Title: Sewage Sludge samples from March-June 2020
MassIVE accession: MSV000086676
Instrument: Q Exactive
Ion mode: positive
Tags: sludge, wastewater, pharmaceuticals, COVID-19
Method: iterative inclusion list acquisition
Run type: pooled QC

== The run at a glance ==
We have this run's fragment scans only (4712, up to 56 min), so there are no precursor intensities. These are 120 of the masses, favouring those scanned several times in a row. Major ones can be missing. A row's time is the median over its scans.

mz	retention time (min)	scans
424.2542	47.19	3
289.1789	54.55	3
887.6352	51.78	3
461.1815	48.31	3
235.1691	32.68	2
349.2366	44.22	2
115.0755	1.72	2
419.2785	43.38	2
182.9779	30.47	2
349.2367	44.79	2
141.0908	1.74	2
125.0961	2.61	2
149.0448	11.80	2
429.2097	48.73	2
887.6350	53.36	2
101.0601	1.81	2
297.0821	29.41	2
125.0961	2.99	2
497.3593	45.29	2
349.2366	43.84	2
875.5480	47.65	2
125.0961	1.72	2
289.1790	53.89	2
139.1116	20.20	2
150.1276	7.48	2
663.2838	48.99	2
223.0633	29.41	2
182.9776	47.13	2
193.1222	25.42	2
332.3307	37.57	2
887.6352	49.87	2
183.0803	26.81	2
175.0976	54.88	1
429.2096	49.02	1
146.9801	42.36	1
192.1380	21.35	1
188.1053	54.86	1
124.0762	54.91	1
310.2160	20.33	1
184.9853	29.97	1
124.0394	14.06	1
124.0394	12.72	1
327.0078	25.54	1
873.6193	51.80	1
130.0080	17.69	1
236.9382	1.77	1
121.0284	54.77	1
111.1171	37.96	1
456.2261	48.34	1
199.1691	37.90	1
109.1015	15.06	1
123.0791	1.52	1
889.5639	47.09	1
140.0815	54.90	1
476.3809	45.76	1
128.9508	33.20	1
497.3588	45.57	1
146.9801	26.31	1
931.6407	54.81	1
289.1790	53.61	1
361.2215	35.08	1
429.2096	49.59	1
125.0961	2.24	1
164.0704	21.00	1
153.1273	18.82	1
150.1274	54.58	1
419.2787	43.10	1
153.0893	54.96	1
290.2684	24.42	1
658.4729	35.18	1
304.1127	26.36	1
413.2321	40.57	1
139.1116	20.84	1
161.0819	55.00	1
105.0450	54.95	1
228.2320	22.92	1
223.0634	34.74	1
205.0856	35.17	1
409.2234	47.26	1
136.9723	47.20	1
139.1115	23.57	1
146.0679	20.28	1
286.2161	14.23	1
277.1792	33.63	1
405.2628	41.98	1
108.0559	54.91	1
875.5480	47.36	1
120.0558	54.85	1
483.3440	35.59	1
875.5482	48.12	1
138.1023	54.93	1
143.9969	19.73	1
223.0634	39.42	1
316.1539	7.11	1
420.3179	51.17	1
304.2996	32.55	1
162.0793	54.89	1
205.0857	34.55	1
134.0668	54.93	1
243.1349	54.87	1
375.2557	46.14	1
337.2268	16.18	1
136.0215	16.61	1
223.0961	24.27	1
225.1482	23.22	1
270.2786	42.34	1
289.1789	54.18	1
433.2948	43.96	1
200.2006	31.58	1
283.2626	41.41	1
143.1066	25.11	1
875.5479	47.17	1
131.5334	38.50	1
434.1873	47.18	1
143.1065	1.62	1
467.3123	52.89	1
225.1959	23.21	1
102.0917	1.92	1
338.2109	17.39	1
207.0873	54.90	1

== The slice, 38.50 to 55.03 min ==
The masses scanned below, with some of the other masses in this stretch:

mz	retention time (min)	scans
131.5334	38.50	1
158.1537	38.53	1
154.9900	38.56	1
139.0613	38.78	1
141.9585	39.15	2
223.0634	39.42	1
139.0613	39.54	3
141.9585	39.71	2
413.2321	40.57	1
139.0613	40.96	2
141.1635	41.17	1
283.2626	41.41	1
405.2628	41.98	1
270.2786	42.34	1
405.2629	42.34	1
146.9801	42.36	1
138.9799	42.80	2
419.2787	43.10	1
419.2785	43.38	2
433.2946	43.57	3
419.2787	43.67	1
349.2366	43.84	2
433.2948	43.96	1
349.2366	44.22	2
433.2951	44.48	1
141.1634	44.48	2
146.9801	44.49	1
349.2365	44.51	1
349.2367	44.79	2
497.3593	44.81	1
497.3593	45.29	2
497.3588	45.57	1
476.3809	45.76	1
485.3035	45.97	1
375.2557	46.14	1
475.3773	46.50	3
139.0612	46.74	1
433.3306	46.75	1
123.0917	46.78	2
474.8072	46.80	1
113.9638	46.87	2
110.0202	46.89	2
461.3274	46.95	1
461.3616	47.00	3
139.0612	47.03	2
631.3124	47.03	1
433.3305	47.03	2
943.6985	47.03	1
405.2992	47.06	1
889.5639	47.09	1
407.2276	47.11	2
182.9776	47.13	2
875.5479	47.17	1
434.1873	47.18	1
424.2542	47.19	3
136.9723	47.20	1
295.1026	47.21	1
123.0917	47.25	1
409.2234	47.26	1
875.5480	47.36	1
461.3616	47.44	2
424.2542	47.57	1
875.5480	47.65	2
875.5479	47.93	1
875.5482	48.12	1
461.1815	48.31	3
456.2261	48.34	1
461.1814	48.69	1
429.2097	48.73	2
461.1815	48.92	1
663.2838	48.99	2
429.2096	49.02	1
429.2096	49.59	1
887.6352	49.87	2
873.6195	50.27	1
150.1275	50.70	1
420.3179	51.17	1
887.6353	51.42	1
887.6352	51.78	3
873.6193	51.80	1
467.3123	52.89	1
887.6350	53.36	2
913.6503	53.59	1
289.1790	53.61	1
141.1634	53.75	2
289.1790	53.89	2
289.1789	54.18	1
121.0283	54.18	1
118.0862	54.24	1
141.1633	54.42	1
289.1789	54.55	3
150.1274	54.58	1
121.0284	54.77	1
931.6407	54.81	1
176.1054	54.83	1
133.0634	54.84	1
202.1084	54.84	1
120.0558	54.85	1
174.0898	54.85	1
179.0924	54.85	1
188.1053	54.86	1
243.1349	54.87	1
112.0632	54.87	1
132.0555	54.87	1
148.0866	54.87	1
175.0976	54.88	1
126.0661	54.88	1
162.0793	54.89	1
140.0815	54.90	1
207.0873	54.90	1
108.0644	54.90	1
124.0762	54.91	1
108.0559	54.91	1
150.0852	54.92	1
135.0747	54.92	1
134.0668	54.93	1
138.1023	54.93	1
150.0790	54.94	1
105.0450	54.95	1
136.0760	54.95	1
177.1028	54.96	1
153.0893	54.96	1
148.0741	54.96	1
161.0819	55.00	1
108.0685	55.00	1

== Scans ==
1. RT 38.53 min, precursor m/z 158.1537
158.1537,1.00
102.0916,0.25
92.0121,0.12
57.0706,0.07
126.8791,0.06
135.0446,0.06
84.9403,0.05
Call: Likely formula C9H19NO ([M+H]+, ion C9H20NO+).
Ranked candidates for C9H19NO [M+H]+: N,N-dibutylformamide, CCCCN(C=O)CCCC, p=0.23; N-tert-butyl-2,2-dimethylpropanamide, CC(C)(C)NC(=O)C(C)(C)C, p=0.04; something else, p=0.73
Annotated peaks: 57.0706: C4H9+; 102.0916: C5H12NO+; 158.1537: C9H20NO+ (precursor)

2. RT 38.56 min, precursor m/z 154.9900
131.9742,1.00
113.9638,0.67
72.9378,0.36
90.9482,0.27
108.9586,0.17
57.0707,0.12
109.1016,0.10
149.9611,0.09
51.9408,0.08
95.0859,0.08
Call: Likely inorganic or metal-containing ion.

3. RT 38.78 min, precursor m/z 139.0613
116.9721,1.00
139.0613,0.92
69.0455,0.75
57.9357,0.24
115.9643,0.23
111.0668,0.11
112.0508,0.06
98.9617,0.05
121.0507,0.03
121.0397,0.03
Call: Mass differences fit CO to 111.0668. No confident formula. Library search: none.

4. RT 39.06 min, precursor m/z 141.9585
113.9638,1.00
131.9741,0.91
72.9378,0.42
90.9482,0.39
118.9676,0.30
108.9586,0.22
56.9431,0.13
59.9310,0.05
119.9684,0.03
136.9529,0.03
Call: Likely inorganic or metal-containing ion.

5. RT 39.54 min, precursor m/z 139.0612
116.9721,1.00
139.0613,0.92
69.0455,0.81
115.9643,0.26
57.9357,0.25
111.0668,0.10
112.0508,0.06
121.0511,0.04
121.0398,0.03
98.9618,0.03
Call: Mass differences fit CO to 111.0668. No confident formula. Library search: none.

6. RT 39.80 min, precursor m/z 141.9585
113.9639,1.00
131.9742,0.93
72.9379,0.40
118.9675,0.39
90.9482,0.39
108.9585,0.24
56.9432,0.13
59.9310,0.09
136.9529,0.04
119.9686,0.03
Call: Likely inorganic or metal-containing ion.

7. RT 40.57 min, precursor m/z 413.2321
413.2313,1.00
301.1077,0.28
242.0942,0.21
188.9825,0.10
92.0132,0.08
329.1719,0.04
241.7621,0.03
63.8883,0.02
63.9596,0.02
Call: Ion formula probably C25H33O5+. This scan alone may not settle the call.
Annotated peaks: 242.0942: C15H14O3+•; 301.1077: C17H17O5+; 413.2313: C25H33O5+ (precursor)

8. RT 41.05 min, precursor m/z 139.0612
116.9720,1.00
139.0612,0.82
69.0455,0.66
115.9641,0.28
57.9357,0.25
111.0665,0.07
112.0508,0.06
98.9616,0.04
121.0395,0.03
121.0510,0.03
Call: No confident formula. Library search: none.

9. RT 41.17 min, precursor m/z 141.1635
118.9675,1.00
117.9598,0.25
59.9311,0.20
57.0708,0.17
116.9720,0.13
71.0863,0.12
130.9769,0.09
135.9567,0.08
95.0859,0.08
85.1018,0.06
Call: The ion is C10H21+. Much of the strong signal is not assigned to this ion.

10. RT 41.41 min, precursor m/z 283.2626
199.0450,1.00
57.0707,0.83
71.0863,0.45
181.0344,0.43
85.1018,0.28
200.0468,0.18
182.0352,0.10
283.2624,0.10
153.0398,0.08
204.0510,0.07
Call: Ion formula probably C18H35O2+. Much of the strong signal is not assigned to this ion.

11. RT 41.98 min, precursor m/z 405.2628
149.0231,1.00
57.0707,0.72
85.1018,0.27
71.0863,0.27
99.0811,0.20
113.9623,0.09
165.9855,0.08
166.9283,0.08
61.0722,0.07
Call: Ion formula probably C24H37O5+. Class: Benzene and substituted derivatives.
Annotated peaks: 57.0707: C4H9+; 71.0863: C5H11+; 85.1018: C6H13+; 99.0811: C6H11O+; 149.0231: C8H5O3+

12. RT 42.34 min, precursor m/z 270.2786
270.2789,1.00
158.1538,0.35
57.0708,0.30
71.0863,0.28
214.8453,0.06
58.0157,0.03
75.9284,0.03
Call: Likely formula C17H35NO ([M+H]+, ion C17H36NO+).
Ranked candidates for C17H35NO [M+H]+: N,N-bis(2-ethylhexyl)formamide, CCCCC(CC)CN(C=O)CC(CC)CCCC, p=0.24; N,N-dioctylformamide, CCCCCCCCN(C=O)CCCCCCCC, p=0.06; N-octylnonanamide, CCCCCCCCNC(=O)CCCCCCCC, p=0.04; something else, p=0.66
Annotated peaks: 57.0708: C4H9+; 71.0863: C5H11+; 158.1538: C9H20NO+; 270.2789: C17H36NO+ (precursor)

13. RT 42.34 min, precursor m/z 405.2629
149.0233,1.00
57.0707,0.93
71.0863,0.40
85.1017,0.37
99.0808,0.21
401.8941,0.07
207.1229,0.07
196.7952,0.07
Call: Likely formula C24H36O5 ([M+H]+, ion C24H37O5+). Class: Benzene and substituted derivatives.
Annotated peaks: 57.0707: C4H9+; 71.0863: C5H11+; 85.1017: C6H13+; 99.0808: C6H11O+; 149.0233: C8H5O3+; 207.1229: C9H19O5+

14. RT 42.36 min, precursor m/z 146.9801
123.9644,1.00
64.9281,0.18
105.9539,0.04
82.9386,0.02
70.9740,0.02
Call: Likely magnesium adduct ion: MgC2H4N2O2Cl+.

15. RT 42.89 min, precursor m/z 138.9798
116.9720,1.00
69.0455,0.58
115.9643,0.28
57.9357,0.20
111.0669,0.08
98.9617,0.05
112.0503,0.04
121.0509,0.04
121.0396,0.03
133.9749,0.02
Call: Likely inorganic or metal-containing ion.

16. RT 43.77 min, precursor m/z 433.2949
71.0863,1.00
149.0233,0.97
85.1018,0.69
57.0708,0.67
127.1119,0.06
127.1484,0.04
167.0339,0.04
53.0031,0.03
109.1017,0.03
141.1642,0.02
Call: No confident formula. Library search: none.

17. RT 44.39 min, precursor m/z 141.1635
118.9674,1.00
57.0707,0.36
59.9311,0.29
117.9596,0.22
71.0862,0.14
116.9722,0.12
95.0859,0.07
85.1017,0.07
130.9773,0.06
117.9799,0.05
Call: The ion is C10H21+. Much of the strong signal is not assigned to this ion.

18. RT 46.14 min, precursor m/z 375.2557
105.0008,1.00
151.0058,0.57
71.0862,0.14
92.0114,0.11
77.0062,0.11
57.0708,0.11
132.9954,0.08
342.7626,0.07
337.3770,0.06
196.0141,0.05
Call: Likely formula C20H38O4S ([M+H]+, ion C20H39O4S+).
Annotated peaks: 57.0708: C4H9+; 71.0862: C5H11+; 77.0062: C2H5OS+; 105.0008: C3H5O2S+; 132.9954: C4H5O3S+; 151.0058: C4H7O4S+

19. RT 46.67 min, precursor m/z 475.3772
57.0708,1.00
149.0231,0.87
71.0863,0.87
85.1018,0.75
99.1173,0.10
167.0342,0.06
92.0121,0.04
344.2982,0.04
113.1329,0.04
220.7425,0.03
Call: Likely formula C30H50O4 ([M+H]+, ion C30H51O4+).
Ranked candidates for C30H50O4 [M+H]+: bis(9-methyldecyl) benzene-1,2-dicarboxylate, CC(C)CCCCCCCCOC(=O)c1ccccc1C(=O)OCCCCCCCCC(C)C, p=0.15; Diundecyl phthalate, CCCCCCCCCCCOC(=O)c1ccccc1C(=O)OCCCCCCCCCCC, p=0.07; bis(3,7,7-trimethyloctyl) benzene-1,2-dicarboxylate, CC(CCCC(C)(C)C)CCOC(=O)c1ccccc1C(=O)OCCC(C)CCCC(C)(C)C, p=0.05; something else, p=0.73
Annotated peaks: 57.0708: C4H9+; 71.0863: C5H11+; 85.1018: C6H13+; 99.1173: C7H15+; 149.0231: C8H5O3+; 167.0342: C8H7O4+

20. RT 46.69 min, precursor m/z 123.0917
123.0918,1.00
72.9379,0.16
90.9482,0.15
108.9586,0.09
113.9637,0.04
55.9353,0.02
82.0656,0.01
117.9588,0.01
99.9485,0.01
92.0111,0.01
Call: Ion formula probably C7H11N2+. This spectrum alone may not be enough to confirm it.

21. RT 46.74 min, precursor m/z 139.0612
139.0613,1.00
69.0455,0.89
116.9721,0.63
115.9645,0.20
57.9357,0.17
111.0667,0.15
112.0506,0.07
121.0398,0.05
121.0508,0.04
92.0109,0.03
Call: Mass differences fit CO to 111.0667. No confident formula. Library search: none.

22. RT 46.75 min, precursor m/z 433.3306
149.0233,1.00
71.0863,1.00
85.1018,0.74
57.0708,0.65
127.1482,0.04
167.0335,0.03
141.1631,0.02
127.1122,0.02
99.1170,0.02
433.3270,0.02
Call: Likely formula C27H44O4 ([M+H]+, ion C27H45O4+). Class: Benzene and substituted derivatives.
Ranked candidates for C27H44O4 [M+H]+: CC(C)CCCCCCCOC(=O)c1ccccc1C(=O)OCCCCCCC(C)C, p=0.14; 2-O-decyl 1-O-nonyl benzene-1,2-dicarboxylate, CCCCCCCCCCOC(=O)c1ccccc1C(=O)OCCCCCCCCC, p=0.09; something else, p=0.77
Annotated peaks: 57.0708: C4H9+; 71.0863: C5H11+; 85.1018: C6H13+; 149.0233: C8H5O3+

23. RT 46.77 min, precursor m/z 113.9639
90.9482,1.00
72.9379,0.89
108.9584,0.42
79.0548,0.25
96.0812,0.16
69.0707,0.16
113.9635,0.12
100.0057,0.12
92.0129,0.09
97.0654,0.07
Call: Likely iron adduct ion: FeC2H4NO+.

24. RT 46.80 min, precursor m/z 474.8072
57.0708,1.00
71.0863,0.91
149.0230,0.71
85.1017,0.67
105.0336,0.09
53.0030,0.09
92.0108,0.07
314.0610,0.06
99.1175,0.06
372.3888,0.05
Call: No confident formula. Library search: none.

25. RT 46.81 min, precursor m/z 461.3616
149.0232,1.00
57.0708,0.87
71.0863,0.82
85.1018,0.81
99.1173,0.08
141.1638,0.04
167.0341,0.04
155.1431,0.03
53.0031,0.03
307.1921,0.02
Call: Tentatively CC(C)CCCCCCCCOC(=O)c1ccccc1C(=O)OCCCCCCCC(C)C or a related isomer (C29H48O4, [M+H]+). Class: Benzene and substituted derivatives.
Ranked candidates for C29H48O4 [M+H]+: CC(C)CCCCCCCCOC(=O)c1ccccc1C(=O)OCCCCCCCC(C)C, p=0.16; 1-O-decyl 2-O-undecyl benzene-1,2-dicarboxylate, CCCCCCCCCCCOC(=O)c1ccccc1C(=O)OCCCCCCCCCC, p=0.08; CC(C)CCCCCCCCCCOC(=O)c1ccccc1C(=O)OCCCCCC(C)C, p=0.05; 1-O-decyl 2-O-(9-methyldecyl) benzene-1,2-dicarboxylate, CCCCCCCCCCOC(=O)c1ccccc1C(=O)OCCCCCCCCC(C)C, p=0.04; 2-O-(8-methylnonyl) 1-O-undecyl benzene-1,2-dicarboxylate, CCCCCCCCCCCOC(=O)c1ccccc1C(=O)OCCCCCCCC(C)C, p=0.03; something else, p=0.64
Annotated peaks: 57.0708: C4H9+; 71.0863: C5H11+; 85.1018: C6H13+; 99.1173: C7H15+; 141.1638: C10H21+; 149.0232: C8H5O3+

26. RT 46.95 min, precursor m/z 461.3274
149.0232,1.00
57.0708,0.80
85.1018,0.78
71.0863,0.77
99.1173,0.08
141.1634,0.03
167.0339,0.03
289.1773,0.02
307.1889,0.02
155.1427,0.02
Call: No confident formula. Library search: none.

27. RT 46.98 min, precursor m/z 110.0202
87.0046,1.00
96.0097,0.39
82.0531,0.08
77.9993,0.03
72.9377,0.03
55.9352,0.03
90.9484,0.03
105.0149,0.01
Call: Likely inorganic or metal-containing ion.

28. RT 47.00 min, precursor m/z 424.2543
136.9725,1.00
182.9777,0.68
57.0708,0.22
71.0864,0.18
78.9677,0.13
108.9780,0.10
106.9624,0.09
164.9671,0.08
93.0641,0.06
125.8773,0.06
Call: Likely formula C20H38O4S2 ([M+NH4]+, ion C20H42NO4S2+).
Ranked candidates for C20H38O4S2 [M+NH4]+: CCCCC(CC)COC(=O)CSSCC(=O)OCC(CC)CCCC, p=0.21; CC(C)CCCCCOC(=O)CSSCC(=O)OCCCCCC(C)C, p=0.07; octyl 2-[(2-octoxy-2-oxoethyl)disulfanyl]acetate, CCCCCCCCOC(=O)CSSCC(=O)OCCCCCCCC, p=0.04; CCCCCC(CC)OC(=O)CSSCC(=O)OC(CC)CCCCC, p=0.04; something else, p=0.64
Annotated peaks: 57.0708: C4H9+; 71.0864: C5H11+; 78.9677: CH3S2+; 106.9624: C2H3OS2+; 108.9780: C2H5OS2+; 136.9725: C3H5O2S2+; 164.9671: C4H5O3S2+; 182.9777: C4H7O4S2+

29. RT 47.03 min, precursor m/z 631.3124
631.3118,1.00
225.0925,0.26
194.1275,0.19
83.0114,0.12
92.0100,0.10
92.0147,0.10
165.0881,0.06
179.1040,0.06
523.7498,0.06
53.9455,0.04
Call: No confident formula. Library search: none.

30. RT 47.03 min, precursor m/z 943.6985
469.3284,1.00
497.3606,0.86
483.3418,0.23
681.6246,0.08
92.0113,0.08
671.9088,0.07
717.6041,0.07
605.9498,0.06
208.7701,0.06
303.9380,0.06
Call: The ion is C58H96NaO8+. Another ion of the same compound would help confirm this.

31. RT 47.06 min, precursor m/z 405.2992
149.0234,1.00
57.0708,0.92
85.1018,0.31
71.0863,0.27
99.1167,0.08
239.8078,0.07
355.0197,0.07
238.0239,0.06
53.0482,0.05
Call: Likely formula C25H40O4 ([M+H]+, ion C25H41O4+). Class: Benzene and substituted derivatives.
Ranked candidates for C25H40O4 [M+H]+: 1-O-heptyl 2-O-(8-methylnonyl) benzene-1,2-dicarboxylate, CCCCCCCOC(=O)c1ccccc1C(=O)OCCCCCCCC(C)C, p=0.20; CC(C)CCCCCCCOC(=O)c1ccccc1C(=O)OCCCCC(C)C (in silico), p=0.10; CC(C)CCCCCCOC(=O)c1ccccc1C(=O)OCCCCCC(C)C, p=0.05; CCCCCCCCCCOC(=O)c1ccccc1C(=O)OC(C(C)C)C(C)C, p=0.04; something else, p=0.61
Annotated peaks: 57.0708: C4H9+; 71.0863: C5H11+; 85.1018: C6H13+; 99.1167: C7H15+; 149.0234: C8H5O3+

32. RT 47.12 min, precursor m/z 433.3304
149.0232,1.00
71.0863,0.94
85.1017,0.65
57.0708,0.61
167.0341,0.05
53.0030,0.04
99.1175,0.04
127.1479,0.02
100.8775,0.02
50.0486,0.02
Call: Likely formula C27H44O4 ([M+H]+, ion C27H45O4+). Class: Benzene and substituted derivatives.
Ranked candidates for C27H44O4 [M+H]+: CC(C)CCCCCCCOC(=O)c1ccccc1C(=O)OCCCCCCC(C)C, p=0.14; 2-O-decyl 1-O-nonyl benzene-1,2-dicarboxylate, CCCCCCCCCCOC(=O)c1ccccc1C(=O)OCCCCCCCCC, p=0.09; something else, p=0.77
Annotated peaks: 53.0030: C3HO+; 57.0708: C4H9+; 71.0863: C5H11+; 85.1017: C6H13+; 149.0232: C8H5O3+; 167.0341: C8H7O4+

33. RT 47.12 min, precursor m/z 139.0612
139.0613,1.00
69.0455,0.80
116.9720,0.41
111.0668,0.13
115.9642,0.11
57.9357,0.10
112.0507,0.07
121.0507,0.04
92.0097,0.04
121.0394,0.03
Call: Mass differences fit CO to 111.0668. No confident formula. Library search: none.

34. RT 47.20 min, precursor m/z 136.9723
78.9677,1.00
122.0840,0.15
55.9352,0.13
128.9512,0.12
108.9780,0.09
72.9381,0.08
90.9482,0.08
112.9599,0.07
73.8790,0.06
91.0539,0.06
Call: The ion is C3H5O2S2+. Possibly formed in the source.
Annotated peaks: 78.9677: CH3S2+; 108.9780: C2H5OS2+

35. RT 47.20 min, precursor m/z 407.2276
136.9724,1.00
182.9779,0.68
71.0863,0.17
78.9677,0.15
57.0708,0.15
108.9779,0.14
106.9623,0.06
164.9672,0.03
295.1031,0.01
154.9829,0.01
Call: Likely formula C20H38O4S2 ([M+H]+, ion C20H39O4S2+).
Ranked candidates for C20H38O4S2 [M+H]+: CCCCC(CC)COC(=O)CSSCC(=O)OCC(CC)CCCC, p=0.40; CC(C)CCCCCOC(=O)CSSCC(=O)OCCCCCC(C)C, p=0.06; octyl 2-[(2-octoxy-2-oxoethyl)disulfanyl]acetate, CCCCCCCCOC(=O)CSSCC(=O)OCCCCCCCC, p=0.04; something else, p=0.50
Annotated peaks: 57.0708: C4H9+; 71.0863: C5H11+; 78.9677: CH3S2+; 106.9623: C2H3OS2+; 108.9779: C2H5OS2+; 136.9724: C3H5O2S2+; 182.9779: C4H7O4S2+

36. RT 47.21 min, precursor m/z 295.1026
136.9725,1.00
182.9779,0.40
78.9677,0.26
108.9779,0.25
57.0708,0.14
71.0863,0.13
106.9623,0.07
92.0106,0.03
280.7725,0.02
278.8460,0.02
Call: Likely formula C12H22O4S2 ([M+H]+, ion C12H23O4S2+). Class: Carboxylic acids and derivatives.
Annotated peaks: 57.0708: C4H9+; 71.0863: C5H11+; 78.9677: CH3S2+; 106.9623: C2H3OS2+; 108.9779: C2H5OS2+; 136.9725: C3H5O2S2+; 182.9779: C4H7O4S2+

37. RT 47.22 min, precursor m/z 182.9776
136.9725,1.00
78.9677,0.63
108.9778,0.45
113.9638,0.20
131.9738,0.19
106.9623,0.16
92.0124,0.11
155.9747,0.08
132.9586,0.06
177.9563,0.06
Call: Tentatively 2-(carboxymethyldisulfanyl)acetic acid, O=C(O)CSSCC(=O)O (C4H6O4S2, [M+H]+). This scan alone may not settle the call.
Ranked candidates for C4H6O4S2 [M+H]+: 2-(carboxymethyldisulfanyl)acetic acid, O=C(O)CSSCC(=O)O, p=0.63; something else, p=0.37
Annotated peaks: 78.9677: CH3S2+; 106.9623: C2H3OS2+; 108.9778: C2H5OS2+; 132.9586: C3HO4S+; 136.9725: C3H5O2S2+

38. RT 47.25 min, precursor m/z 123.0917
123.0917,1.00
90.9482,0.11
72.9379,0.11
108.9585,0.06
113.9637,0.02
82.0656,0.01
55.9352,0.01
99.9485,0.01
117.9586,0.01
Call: Ion formula probably C7H11N2+. This spectrum alone may not be enough to confirm it.

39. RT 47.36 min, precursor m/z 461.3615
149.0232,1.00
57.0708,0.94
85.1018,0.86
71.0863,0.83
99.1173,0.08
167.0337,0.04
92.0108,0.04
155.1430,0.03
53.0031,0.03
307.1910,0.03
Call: Tentatively CC(C)CCCCCCCCOC(=O)c1ccccc1C(=O)OCCCCCCCC(C)C or a related isomer (C29H48O4, [M+H]+). Class: Benzene and substituted derivatives.
Ranked candidates for C29H48O4 [M+H]+: CC(C)CCCCCCCCOC(=O)c1ccccc1C(=O)OCCCCCCCC(C)C, p=0.16; 1-O-decyl 2-O-undecyl benzene-1,2-dicarboxylate, CCCCCCCCCCCOC(=O)c1ccccc1C(=O)OCCCCCCCCCC, p=0.08; CC(C)CCCCCCCCCCOC(=O)c1ccccc1C(=O)OCCCCCC(C)C, p=0.05; 1-O-decyl 2-O-(9-methyldecyl) benzene-1,2-dicarboxylate, CCCCCCCCCCOC(=O)c1ccccc1C(=O)OCCCCCCCCC(C)C, p=0.04; 2-O-(8-methylnonyl) 1-O-undecyl benzene-1,2-dicarboxylate, CCCCCCCCCCCOC(=O)c1ccccc1C(=O)OCCCCCCCC(C)C, p=0.03; something else, p=0.64
Annotated peaks: 57.0708: C4H9+; 71.0863: C5H11+; 85.1018: C6H13+; 99.1173: C7H15+; 149.0232: C8H5O3+; 167.0337: C8H7O4+

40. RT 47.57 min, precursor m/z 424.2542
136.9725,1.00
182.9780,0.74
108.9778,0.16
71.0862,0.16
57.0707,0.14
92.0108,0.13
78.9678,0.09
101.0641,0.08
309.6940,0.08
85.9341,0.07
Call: Likely formula C20H38O4S2 ([M+NH4]+, ion C20H42NO4S2+).
Ranked candidates for C20H38O4S2 [M+NH4]+: CCCCC(CC)COC(=O)CSSCC(=O)OCC(CC)CCCC, p=0.21; CC(C)CCCCCOC(=O)CSSCC(=O)OCCCCCC(C)C, p=0.07; octyl 2-[(2-octoxy-2-oxoethyl)disulfanyl]acetate, CCCCCCCCOC(=O)CSSCC(=O)OCCCCCCCC, p=0.04; CCCCCC(CC)OC(=O)CSSCC(=O)OC(CC)CCCCC, p=0.04; something else, p=0.64
Annotated peaks: 57.0707: C4H9+; 71.0862: C5H11+; 78.9678: CH3S2+; 108.9778: C2H5OS2+; 136.9725: C3H5O2S2+; 182.9780: C4H7O4S2+

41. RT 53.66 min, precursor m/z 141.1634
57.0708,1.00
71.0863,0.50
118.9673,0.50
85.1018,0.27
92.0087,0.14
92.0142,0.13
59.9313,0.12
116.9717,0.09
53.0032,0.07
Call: The ion is C10H21+.
Annotated peaks: 57.0708: C4H9+; 71.0863: C5H11+; 85.1018: C6H13+

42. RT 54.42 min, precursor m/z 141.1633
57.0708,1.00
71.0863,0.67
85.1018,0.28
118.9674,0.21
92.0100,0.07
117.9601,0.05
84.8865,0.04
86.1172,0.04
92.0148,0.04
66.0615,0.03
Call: The ion is C10H21+.
Annotated peaks: 57.0708: C4H9+; 71.0863: C5H11+; 85.1018: C6H13+

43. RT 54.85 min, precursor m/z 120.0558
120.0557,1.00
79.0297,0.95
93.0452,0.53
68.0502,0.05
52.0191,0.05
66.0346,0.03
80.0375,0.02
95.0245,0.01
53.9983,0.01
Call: The ion is C6H6N3+.
Annotated peaks: 52.0191: C3H2N+; 79.0297: C4H3N2+; 93.0452: C5H5N2+; 120.0557: C6H6N3+ (precursor)

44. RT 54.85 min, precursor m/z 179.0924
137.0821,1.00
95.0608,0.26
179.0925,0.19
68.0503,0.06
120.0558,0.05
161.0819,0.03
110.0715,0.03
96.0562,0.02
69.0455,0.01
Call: Likely formula C8H10N4O ([M+H]+, ion C8H11N4O+).
Annotated peaks: 68.0503: C4H6N+; 95.0608: C5H7N2+; 120.0558: C6H6N3+; 137.0821: C6H9N4+; 179.0925: C8H11N4O+ (precursor)

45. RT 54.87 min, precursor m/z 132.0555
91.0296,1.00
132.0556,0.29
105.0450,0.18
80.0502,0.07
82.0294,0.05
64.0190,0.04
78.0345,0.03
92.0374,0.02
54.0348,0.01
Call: The ion is C7H6N3+.
Annotated peaks: 64.0190: C4H2N+; 91.0296: C5H3N2+; 105.0450: C6H5N2+; 132.0556: C7H6N3+ (precursor)

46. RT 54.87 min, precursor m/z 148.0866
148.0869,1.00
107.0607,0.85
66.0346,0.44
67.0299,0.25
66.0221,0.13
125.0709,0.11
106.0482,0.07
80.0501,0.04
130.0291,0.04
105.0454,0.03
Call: The ion is C8H10N3+.
Annotated peaks: 66.0221: C3H2N2+•; 66.0346: C4H4N+; 67.0299: C3H3N2+; 80.0501: C5H6N+; 107.0607: C6H7N2+; 148.0869: C8H10N3+ (precursor)

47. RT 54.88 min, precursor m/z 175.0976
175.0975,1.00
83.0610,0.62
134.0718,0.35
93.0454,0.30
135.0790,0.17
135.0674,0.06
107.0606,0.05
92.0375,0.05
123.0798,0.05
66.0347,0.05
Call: The ion is C9H11N4+.
Annotated peaks: 66.0347: C4H4N+; 83.0610: C4H7N2+; 93.0454: C5H5N2+; 107.0606: C6H7N2+; 134.0718: C7H8N3+; 135.0674: C6H7N4+; 135.0790: C7H9N3+•; 175.0975: C9H11N4+ (precursor)

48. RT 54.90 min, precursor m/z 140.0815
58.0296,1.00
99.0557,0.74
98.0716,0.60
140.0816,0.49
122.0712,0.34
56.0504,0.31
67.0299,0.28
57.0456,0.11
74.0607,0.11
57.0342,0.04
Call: The ion is C6H10N3O+.
Annotated peaks: 56.0504: C3H6N+; 57.0342: C3H5O+; 57.0456: C2H5N2+; 58.0296: C2H4NO+; 67.0299: C3H3N2+; 74.0607: C3H8NO+; 98.0716: C4H8N3+; 99.0557: C4H7N2O+; 122.0712: C6H8N3+; 140.0816: C6H10N3O+ (precursor)

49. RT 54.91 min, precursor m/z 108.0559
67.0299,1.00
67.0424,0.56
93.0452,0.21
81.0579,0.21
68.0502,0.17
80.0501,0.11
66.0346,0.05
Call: The ion is C5H6N3+.
Annotated peaks: 66.0346: C4H4N+; 67.0299: C3H3N2+; 68.0502: C4H6N+

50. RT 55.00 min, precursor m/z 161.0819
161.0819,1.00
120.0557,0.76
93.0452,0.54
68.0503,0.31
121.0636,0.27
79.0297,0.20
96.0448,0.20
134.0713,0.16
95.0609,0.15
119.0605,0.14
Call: The ion is C8H9N4+.
Annotated peaks: 68.0503: C4H6N+; 79.0297: C4H3N2+; 93.0452: C5H5N2+; 95.0609: C5H7N2+; 119.0605: C7H7N2+; 120.0557: C6H6N3+; 121.0636: C6H7N3+•; 134.0713: C7H8N3+; 161.0819: C8H9N4+ (precursor)

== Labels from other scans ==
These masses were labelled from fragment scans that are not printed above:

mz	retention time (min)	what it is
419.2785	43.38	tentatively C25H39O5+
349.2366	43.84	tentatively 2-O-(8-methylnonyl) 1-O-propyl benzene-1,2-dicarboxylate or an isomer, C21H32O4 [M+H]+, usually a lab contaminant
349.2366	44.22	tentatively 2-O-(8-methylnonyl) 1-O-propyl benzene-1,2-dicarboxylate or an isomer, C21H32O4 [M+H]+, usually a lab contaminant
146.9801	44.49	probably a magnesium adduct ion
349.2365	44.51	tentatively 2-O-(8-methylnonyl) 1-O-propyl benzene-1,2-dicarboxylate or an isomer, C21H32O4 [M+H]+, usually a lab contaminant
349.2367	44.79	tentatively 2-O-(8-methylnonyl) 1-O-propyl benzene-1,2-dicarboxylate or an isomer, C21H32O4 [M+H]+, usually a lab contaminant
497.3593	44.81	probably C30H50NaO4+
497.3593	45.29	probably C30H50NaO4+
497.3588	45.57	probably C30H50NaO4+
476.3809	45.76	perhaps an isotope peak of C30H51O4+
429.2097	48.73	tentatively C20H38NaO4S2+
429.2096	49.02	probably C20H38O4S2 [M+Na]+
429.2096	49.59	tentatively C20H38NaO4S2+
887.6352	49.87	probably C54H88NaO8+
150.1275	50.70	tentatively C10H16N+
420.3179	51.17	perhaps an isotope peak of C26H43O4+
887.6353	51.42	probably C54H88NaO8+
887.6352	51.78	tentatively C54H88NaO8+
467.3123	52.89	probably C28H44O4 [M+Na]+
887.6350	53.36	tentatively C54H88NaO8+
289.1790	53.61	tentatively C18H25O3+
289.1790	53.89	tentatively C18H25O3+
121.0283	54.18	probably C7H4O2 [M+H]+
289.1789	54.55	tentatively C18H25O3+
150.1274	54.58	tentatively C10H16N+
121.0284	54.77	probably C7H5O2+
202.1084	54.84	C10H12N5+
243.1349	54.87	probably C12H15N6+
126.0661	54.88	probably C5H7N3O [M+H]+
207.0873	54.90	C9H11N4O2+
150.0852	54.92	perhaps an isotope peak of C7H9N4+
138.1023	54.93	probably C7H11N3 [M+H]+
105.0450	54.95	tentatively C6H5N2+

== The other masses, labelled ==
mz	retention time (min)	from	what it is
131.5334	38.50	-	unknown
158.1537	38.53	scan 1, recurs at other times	probably C9H19NO [M+H]+ (perhaps background, or a peak's tail)
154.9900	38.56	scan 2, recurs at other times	probably an inorganic or metal-containing ion (perhaps background, or a peak's tail)
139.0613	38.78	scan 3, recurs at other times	unknown (perhaps background, or a peak's tail)
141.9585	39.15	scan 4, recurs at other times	probably an inorganic or metal-containing ion (perhaps background, or a peak's tail)
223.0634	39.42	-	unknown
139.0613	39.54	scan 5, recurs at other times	unknown (perhaps background, or a peak's tail)
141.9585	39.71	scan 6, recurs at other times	probably an inorganic or metal-containing ion (perhaps background, or a peak's tail)
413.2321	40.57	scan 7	tentatively C25H33O5+
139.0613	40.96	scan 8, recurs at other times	unknown (perhaps background, or a peak's tail)
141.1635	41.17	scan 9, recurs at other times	probably C10H21+ (the spectrum may be mixed) (perhaps background, or a peak's tail)
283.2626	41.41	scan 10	tentatively C18H35O2+ (the spectrum may be mixed)
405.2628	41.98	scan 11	tentatively C24H37O5+
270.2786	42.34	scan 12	probably C17H35NO [M+H]+
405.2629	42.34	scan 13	probably C24H36O5 [M+H]+
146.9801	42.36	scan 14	probably a magnesium adduct ion
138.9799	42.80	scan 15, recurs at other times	probably an inorganic or metal-containing ion (perhaps background, or a peak's tail)
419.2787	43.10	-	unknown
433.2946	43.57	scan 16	unknown
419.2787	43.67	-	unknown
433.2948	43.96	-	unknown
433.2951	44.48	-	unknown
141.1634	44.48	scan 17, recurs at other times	probably C10H21+ (the spectrum may be mixed) (perhaps background, or a peak's tail)
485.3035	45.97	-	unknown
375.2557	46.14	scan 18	probably C20H38O4S [M+H]+
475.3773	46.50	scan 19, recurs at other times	probably C30H50O4 [M+H]+ (perhaps background, or a peak's tail)
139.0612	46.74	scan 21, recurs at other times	unknown (perhaps background, or a peak's tail)
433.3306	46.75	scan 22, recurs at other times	probably C27H44O4 [M+H]+ (perhaps background, or a peak's tail)
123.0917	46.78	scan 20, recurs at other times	tentatively C7H11N2+ (perhaps background, or a peak's tail)
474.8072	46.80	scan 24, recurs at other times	unknown (perhaps background, or a peak's tail)
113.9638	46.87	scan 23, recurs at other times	probably an iron adduct ion (perhaps background, or a peak's tail)
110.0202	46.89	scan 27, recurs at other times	probably an inorganic or metal-containing ion (perhaps background, or a peak's tail)
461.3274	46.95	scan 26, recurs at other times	unknown (perhaps background, or a peak's tail)
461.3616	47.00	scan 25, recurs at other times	tentatively CC(C)CCCCCCCCOC(=O)c1ccccc1C(=O)OCCCCCCCC(C)C or an isomer, C29H48O4 [M+H]+, usually a lab contaminant (perhaps background, or a peak's tail)
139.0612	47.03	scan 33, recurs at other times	unknown (perhaps background, or a peak's tail)
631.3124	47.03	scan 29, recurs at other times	unknown (perhaps background, or a peak's tail)
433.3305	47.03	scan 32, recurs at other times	probably C27H44O4 [M+H]+ (perhaps background, or a peak's tail)
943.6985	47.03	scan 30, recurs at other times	probably C58H96NaO8+ (perhaps background, or a peak's tail)
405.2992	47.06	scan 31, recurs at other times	probably C25H40O4 [M+H]+ (perhaps background, or a peak's tail)
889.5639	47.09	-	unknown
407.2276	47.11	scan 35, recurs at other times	probably C20H38O4S2 [M+H]+ (perhaps background, or a peak's tail)
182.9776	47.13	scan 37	tentatively 2-(carboxymethyldisulfanyl)acetic acid, C4H6O4S2 [M+H]+
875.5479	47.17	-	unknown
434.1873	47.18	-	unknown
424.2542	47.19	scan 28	probably C20H38O4S2 [M+NH4]+
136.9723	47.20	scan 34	probably C3H5O2S2+
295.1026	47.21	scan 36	probably C12H22O4S2 [M+H]+
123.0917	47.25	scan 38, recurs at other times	tentatively C7H11N2+ (perhaps background, or a peak's tail)
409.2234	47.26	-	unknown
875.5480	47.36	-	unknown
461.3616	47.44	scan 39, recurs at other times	tentatively CC(C)CCCCCCCCOC(=O)c1ccccc1C(=O)OCCCCCCCC(C)C or an isomer, C29H48O4 [M+H]+, usually a lab contaminant (perhaps background, or a peak's tail)
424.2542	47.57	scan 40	probably C20H38O4S2 [M+NH4]+
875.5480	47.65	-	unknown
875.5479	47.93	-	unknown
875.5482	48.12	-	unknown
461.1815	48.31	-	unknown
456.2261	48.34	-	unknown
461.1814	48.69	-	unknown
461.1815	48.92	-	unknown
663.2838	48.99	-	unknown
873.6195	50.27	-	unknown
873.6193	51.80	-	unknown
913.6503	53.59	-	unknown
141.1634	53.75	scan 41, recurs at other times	C10H21+ (perhaps background, or a peak's tail)
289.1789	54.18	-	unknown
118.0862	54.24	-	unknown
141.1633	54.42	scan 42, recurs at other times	C10H21+ (perhaps background, or a peak's tail)
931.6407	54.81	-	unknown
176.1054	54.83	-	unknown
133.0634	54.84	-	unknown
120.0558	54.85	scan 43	C6H6N3+
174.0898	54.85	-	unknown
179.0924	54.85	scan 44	probably C8H10N4O [M+H]+
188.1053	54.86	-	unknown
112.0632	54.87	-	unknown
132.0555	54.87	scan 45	C7H6N3+
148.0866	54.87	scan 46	C8H10N3+
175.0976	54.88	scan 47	C9H11N4+
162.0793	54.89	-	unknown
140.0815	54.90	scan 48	C6H10N3O+
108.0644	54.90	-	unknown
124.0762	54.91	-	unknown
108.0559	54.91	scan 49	C5H6N3+
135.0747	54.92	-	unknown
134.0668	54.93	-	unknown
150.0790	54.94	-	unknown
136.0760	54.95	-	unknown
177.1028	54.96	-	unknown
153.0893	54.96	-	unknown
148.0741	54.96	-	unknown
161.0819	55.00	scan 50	C8H9N4+
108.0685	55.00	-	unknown